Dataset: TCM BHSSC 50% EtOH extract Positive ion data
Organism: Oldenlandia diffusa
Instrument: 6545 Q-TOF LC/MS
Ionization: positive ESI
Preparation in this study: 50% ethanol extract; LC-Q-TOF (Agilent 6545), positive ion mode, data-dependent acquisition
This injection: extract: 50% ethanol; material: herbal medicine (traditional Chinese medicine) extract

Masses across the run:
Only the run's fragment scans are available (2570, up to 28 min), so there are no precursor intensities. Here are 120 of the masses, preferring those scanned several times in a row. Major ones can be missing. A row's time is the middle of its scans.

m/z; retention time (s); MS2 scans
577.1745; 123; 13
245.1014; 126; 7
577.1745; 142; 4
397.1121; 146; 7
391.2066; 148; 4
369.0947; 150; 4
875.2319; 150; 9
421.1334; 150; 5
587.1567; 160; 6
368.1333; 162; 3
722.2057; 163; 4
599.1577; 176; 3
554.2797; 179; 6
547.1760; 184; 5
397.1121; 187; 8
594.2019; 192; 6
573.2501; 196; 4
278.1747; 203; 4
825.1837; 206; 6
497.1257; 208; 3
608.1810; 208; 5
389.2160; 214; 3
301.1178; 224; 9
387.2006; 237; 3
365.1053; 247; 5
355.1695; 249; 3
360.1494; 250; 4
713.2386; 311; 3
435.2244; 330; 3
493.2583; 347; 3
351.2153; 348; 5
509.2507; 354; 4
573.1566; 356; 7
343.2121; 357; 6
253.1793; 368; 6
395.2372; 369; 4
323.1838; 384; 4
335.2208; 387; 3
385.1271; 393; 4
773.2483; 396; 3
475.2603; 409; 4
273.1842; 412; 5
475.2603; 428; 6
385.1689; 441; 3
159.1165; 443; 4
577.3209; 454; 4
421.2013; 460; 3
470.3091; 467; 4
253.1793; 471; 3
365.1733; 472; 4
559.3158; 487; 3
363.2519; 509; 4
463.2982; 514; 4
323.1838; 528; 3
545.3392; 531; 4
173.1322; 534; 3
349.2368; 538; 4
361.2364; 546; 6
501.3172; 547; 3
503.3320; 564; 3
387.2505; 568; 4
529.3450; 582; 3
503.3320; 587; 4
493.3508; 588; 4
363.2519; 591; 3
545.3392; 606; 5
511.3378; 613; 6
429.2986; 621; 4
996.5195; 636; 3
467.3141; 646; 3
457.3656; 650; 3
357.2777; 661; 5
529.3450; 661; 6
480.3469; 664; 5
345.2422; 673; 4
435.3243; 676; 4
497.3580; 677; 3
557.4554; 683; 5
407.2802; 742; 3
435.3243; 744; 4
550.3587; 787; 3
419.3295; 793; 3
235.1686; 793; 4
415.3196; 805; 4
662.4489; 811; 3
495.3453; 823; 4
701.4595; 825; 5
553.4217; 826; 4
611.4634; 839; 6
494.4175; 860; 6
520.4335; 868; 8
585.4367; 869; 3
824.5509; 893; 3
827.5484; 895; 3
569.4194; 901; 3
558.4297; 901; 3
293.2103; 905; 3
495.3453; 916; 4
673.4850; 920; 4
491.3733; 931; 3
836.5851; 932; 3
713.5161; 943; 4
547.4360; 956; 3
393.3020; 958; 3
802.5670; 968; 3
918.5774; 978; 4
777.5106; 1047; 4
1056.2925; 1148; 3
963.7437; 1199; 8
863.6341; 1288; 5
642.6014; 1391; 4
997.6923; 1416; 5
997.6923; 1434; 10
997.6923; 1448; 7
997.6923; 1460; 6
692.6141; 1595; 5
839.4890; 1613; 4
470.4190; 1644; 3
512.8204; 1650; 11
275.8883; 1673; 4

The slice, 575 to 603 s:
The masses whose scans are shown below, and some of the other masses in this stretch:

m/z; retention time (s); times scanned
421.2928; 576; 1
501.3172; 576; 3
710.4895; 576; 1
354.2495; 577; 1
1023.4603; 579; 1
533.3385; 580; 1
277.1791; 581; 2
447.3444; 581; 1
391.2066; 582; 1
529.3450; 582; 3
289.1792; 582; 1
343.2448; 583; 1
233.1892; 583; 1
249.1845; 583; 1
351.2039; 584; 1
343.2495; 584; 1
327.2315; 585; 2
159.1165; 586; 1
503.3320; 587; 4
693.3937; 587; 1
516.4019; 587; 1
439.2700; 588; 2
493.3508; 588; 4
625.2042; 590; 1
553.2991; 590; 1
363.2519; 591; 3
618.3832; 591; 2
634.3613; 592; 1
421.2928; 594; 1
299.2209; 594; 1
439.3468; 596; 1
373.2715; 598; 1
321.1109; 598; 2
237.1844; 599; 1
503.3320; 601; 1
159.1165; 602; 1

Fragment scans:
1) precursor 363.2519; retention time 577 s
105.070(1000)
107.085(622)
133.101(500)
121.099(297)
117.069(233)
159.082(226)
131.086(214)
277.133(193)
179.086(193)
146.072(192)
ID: Ion formula probably C22H35O4+. Another ion of the same compound would help confirm this. (p = 0.71).
Peaks: 105.070 = C8H9+; 107.085 = C8H11+; 117.069 = C9H9+; 121.099 = C9H13+; 131.086 = C10H11+; 133.101 = C10H13+; 179.086 = C14H11+

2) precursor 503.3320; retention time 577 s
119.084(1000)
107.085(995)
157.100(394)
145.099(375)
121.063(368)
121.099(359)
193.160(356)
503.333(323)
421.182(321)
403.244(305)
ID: Small ions: 107.085 C8H11+.

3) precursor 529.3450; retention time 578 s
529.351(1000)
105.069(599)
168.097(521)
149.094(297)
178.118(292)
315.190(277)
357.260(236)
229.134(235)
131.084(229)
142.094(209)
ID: No annotation.

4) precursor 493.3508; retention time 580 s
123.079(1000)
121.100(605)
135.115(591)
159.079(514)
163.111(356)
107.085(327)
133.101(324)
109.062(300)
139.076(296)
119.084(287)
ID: Small ions: 133.101 C10H13+, 107.085 C8H11+. Ranked ion formulas (unconfirmed): C27H50NaO6+, score 0.11.

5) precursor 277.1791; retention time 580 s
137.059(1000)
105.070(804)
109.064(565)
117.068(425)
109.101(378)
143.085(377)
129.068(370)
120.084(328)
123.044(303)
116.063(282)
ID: Likely formula C17H24O3 ([M+H]+, ion C17H25O3+). (p = 0.71).
Peaks: 105.070 = C8H9+; 109.064 = C7H9O+; 109.101 = C8H13+; 117.068 = C9H9+; 123.044 = C7H7O2+; 137.059 = C8H9O2+; 143.085 = C11H11+

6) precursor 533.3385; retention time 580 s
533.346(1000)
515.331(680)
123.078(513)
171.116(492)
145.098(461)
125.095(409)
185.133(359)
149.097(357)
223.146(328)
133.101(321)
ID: Small ions: 133.101 C10H13+.

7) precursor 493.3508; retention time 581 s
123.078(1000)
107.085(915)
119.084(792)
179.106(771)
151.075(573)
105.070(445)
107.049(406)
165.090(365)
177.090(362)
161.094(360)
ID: Ion formula probably C29H49O6+. (p = 0.57).
Peaks: 105.070 = C8H9+; 107.049 = C7H7O+; 107.085 = C8H11+; 119.084 = C9H11+; 151.075 = C9H11O2+; 161.094 = C11H13O+; 165.090 = C10H13O2+; 177.090 = C11H13O2+; 179.106 = C11H15O2+

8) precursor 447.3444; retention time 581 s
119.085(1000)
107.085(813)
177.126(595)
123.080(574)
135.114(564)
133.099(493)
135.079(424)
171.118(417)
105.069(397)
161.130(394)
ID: Likely formula C26H48O4 ([M+Na]+, ion C26H48NaO4+). Another ion of the same compound would help confirm this. (p = 0.72).
Peaks: 105.069 = C8H9+; 107.085 = C8H11+; 119.085 = C9H11+; 123.080 = C8H11O+; 177.126 = C12H17O+

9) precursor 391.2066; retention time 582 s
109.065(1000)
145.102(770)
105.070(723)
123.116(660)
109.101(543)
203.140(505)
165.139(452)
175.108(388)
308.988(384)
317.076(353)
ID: Small ions: 165.139 C10H17N2+, 145.102 C11H13+, 123.116 C9H15+, 109.101 C8H13+, 105.070 C8H9+. Ranked ion formulas (unconfirmed): C17H31N2O8+, score 0.10.

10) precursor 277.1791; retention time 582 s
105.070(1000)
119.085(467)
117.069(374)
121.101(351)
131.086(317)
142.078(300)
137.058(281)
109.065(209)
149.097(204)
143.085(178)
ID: Likely formula C17H24O3 ([M+H]+, ion C17H25O3+). (p = 0.82).
Peaks: 105.070 = C8H9+; 109.065 = C7H9O+; 117.069 = C9H9+; 119.085 = C9H11+; 121.101 = C9H13+; 131.086 = C10H11+; 137.058 = C8H9O2+; 143.085 = C11H11+
Candidates for C17H24O3 [M+H]+, with the chance of each: 13-Keto-8(14)-Podocarpen-18-oic acid, CC1(C(=O)O)CCCC2(C)C3CCC(=O)C=C3CCC12: 20%; other: 80%

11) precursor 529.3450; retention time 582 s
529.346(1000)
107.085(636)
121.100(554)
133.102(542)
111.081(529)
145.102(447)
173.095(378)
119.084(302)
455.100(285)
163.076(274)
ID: Small ions: 145.102 C11H13+, 107.085 C8H11+.

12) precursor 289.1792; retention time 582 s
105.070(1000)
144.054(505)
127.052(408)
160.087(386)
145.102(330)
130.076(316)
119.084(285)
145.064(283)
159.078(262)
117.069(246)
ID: Likely formula C18H24O3 ([M+H]+, ion C18H25O3+). (p = 0.71).
Peaks: 105.070 = C8H9+; 117.069 = C9H9+; 119.084 = C9H11+; 145.064 = C10H9O+

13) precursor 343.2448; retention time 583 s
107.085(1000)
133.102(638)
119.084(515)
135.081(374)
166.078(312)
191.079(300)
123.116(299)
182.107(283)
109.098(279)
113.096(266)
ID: Small ions: 123.116 C9H15+, 107.085 C8H11+.

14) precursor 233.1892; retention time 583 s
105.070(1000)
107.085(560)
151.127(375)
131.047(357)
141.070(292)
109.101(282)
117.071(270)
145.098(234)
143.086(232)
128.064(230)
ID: Ion formula probably C16H25O+. (p = 0.59).
Peaks: 105.070 = C8H9+; 107.085 = C8H11+; 109.101 = C8H13+; 117.071 = C9H9+

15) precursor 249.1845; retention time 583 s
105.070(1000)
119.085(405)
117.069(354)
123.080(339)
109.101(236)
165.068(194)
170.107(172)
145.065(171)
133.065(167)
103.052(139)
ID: Likely formula C16H24O2 ([M+H]+, ion C16H25O2+). (p = 0.83).
Peaks: 105.070 = C8H9+; 109.101 = C8H13+; 117.069 = C9H9+; 119.085 = C9H11+; 123.080 = C8H11O+; 133.065 = C9H9O+

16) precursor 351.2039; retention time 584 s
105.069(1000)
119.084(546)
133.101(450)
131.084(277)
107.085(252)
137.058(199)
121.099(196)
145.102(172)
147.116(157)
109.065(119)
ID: Small ions: 133.101 C10H13+.

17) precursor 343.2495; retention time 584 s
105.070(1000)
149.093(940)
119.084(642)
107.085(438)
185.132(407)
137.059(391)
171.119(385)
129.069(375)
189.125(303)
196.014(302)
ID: Small ions: 129.069 C10H9+, 105.070 C8H9+. Ranked ion formulas (unconfirmed): C20H31N4O+, score 0.11.

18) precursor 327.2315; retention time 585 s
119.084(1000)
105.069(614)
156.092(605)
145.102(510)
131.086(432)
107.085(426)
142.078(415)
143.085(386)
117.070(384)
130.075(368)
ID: Likely formula C22H30O2 ([M+H]+, ion C22H31O2+). A better scan would help confirm this. (p = 0.77).
Peaks: 105.069 = C8H9+; 107.085 = C8H11+; 117.070 = C9H9+; 119.084 = C9H11+; 131.086 = C10H11+; 143.085 = C11H11+; 145.102 = C11H13+
Candidates for C22H30O2 [M+H]+, with the chance of each: C#CC1(O)CCC2C3CCC4=C(C)C(=O)CCC4(C)C3CCC21C: 21%; C#CC1(O)CCC2C3CC=C4C=C(OC)CCC4(C)C3CCC21C: 8%; CC(=O)C1CCC2C3CCC4=CC(=O)C(C)CC4(C)C3=CCC12C: 7%; C#CC1(O)CCC2C3CCC4=CC(=O)CCC4(CC)C3CCC21C: 5%; C=C1CC2C(CCC3(C)C2C=CC3(C)O)C2(C)CCC(=O)C(C)=C12: 4%; other: 55%

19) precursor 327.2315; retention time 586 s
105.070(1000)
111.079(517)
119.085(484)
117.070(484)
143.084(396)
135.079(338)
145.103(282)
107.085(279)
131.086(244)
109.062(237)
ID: Likely formula C22H30O2 ([M+H]+, ion C22H31O2+). (p = 0.83).
Peaks: 105.070 = C8H9+; 107.085 = C8H11+; 111.079 = C7H11O+; 117.070 = C9H9+; 119.085 = C9H11+; 131.086 = C10H11+; 135.079 = C9H11O+; 143.084 = C11H11+
Candidates for C22H30O2 [M+H]+, with the chance of each: C#CC1(O)CCC2C3CCC4=C(C)C(=O)CCC4(C)C3CCC21C: 26%; C#CC1(O)CCC2C3CC=C4C=C(OC)CCC4(C)C3CCC21C: 10%; CC(=O)C1CCC2C3CCC4=CC(=O)C(C)CC4(C)C3=CCC12C: 9%; C#CC1(O)CCC2C3CCC4=CC(=O)CCC4(CC)C3CCC21C: 6%; C=C1CC2C(CCC3(C)C2C=CC3(C)O)C2(C)CCC(=O)C(C)=C12: 4%; other: 45%

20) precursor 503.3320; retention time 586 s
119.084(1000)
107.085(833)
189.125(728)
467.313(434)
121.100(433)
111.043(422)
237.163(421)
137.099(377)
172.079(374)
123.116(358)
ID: Mass differences fit 2 H2O to 467.313. Small ions: 123.116 C9H15+.

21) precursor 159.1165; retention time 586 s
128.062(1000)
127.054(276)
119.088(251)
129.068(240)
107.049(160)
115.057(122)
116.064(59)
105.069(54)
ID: Ion formula probably C12H15+. Possibly formed in the source. Much of the strong signal is not assigned to this ion.

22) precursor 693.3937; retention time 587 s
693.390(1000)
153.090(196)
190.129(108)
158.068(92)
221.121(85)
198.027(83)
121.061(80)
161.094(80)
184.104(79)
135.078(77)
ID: Unassigned.

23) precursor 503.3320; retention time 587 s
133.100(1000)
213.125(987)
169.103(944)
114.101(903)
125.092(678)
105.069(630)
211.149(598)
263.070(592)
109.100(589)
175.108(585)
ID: No confident match or formula.

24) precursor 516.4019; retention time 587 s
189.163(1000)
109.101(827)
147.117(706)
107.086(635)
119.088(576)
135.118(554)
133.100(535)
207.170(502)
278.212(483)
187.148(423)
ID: Ion formula probably C32H54NO4+. The call may need more than this one scan. (p = 0.51).
Peaks: 107.086 = C8H11+; 109.101 = C8H13+; 133.100 = C10H13+; 147.117 = C11H15+; 187.148 = C14H19+; 189.163 = C14H21+; 278.212 = C17H28NO2+

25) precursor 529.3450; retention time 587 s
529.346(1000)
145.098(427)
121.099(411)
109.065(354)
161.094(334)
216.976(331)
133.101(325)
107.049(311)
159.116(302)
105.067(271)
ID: Small ions: 159.116 C12H15+, 133.101 C10H13+.

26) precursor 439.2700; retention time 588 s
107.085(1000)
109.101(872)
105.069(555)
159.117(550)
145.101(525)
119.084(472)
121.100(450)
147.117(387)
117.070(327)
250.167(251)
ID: Small ions: 147.117 C11H15+, 145.101 C11H13+, 117.070 C9H9+, 109.101 C8H13+, 107.085 C8H11+, 105.069 C8H9+. Ranked ion formulas (unconfirmed): C25H35N4O3+, score 0.15. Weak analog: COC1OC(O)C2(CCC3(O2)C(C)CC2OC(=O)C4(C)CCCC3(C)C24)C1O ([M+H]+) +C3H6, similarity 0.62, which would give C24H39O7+.

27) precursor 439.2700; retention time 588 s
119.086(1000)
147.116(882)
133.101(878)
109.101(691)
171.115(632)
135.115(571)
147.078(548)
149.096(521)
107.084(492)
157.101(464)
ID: Small ions: 157.101 C12H13+, 133.101 C10H13+, 119.086 C9H11+, 109.101 C8H13+.

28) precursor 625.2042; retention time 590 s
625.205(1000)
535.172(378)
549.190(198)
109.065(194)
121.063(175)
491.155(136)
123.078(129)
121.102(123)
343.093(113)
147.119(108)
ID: Small ions: 109.065 C7H9O+.

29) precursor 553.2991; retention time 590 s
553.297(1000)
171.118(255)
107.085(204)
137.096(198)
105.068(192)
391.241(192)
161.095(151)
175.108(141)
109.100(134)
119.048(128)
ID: No confident match or formula.

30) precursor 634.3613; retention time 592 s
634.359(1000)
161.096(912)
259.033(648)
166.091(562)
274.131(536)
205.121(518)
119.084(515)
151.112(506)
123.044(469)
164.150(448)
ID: Not annotated.

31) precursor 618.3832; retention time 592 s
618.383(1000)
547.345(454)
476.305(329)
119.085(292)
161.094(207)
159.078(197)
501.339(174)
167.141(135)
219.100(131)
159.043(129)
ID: Small ions: 119.085 C9H11+.

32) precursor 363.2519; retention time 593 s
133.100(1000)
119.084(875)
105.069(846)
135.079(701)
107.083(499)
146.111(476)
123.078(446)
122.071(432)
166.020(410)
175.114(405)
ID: The ion is C22H35O4+. (p = 0.98).
Peaks: 105.069 = C8H9+; 119.084 = C9H11+; 133.100 = C10H13+; 135.079 = C9H11O+

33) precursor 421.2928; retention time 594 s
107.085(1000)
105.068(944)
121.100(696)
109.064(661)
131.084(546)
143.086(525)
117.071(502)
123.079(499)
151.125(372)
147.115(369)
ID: Ion formula probably C25H41O5+. (p = 0.57).
Peaks: 105.068 = C8H9+; 107.085 = C8H11+; 109.064 = C7H9O+; 117.071 = C9H9+; 121.100 = C9H13+; 123.079 = C8H11O+; 131.084 = C10H11+

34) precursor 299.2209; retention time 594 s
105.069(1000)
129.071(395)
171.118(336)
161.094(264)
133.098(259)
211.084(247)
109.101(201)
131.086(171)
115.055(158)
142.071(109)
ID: Ion formula probably C17H31O4+. Another ion of the same compound would help confirm this. (p = 0.59).
Peaks: 105.069 = C8H9+; 109.101 = C8H13+; 131.086 = C10H11+; 161.094 = C11H13O+

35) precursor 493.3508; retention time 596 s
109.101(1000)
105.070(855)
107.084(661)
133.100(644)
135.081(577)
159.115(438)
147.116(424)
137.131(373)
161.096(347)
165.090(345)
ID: Ion formula probably C29H49O6+. (p = 0.71).
Peaks: 105.070 = C8H9+; 107.084 = C8H11+; 109.101 = C8H13+; 133.100 = C10H13+; 135.081 = C9H11O+; 137.131 = C10H17+; 147.116 = C11H15+; 159.115 = C12H15+; 161.096 = C11H13O+; 165.090 = C10H13O2+

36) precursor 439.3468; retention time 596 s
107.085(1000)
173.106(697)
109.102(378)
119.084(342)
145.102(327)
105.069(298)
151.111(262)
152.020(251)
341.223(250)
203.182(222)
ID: Small ions: 145.102 C11H13+, 109.102 C8H13+, 107.085 C8H11+.

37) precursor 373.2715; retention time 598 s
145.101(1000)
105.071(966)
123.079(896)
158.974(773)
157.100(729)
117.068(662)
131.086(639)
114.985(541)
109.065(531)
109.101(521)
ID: Small ions: 145.101 C11H13+, 131.086 C10H11+, 109.101 C8H13+.

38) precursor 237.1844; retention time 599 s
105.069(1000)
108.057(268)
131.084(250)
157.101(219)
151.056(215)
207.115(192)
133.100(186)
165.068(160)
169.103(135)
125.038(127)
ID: Ion formula probably C15H25O2+. (p = 0.74).
Peaks: 105.069 = C8H9+; 133.100 = C10H13+; 157.101 = C12H13+

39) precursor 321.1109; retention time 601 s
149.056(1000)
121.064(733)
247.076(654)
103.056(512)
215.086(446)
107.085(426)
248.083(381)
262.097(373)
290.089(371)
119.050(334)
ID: Unknown.

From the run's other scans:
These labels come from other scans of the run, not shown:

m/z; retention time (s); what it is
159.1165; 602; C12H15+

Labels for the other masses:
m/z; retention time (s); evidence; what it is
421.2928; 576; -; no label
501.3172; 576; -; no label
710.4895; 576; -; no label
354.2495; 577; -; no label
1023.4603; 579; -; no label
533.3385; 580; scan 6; no label
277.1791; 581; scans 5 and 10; probably C17H24O3 [M+H]+
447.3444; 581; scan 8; probably C26H48O4 [M+Na]+
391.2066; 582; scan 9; no label
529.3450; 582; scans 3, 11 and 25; no label
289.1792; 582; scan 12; probably C18H24O3 [M+H]+
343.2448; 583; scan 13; no label
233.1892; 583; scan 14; tentatively C16H25O+
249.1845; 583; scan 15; probably C16H24O2 [M+H]+
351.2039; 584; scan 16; no label
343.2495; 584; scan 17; no label
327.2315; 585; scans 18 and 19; probably C22H30O2 [M+H]+
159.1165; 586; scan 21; tentatively C12H15+ (the spectrum may be mixed)
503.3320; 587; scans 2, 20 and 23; no label
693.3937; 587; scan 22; no label
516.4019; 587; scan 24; tentatively C32H54NO4+
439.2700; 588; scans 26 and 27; no label
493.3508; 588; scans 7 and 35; tentatively C29H49O6+
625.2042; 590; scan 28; no label
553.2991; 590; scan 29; no label
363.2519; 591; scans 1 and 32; tentatively C22H35O4+
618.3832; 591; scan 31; no label
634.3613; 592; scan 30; no label
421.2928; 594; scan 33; tentatively C25H41O5+
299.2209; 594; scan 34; tentatively C17H31O4+
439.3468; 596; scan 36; no label
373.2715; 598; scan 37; no label
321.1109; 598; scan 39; no label
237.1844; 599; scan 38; tentatively C15H25O2+
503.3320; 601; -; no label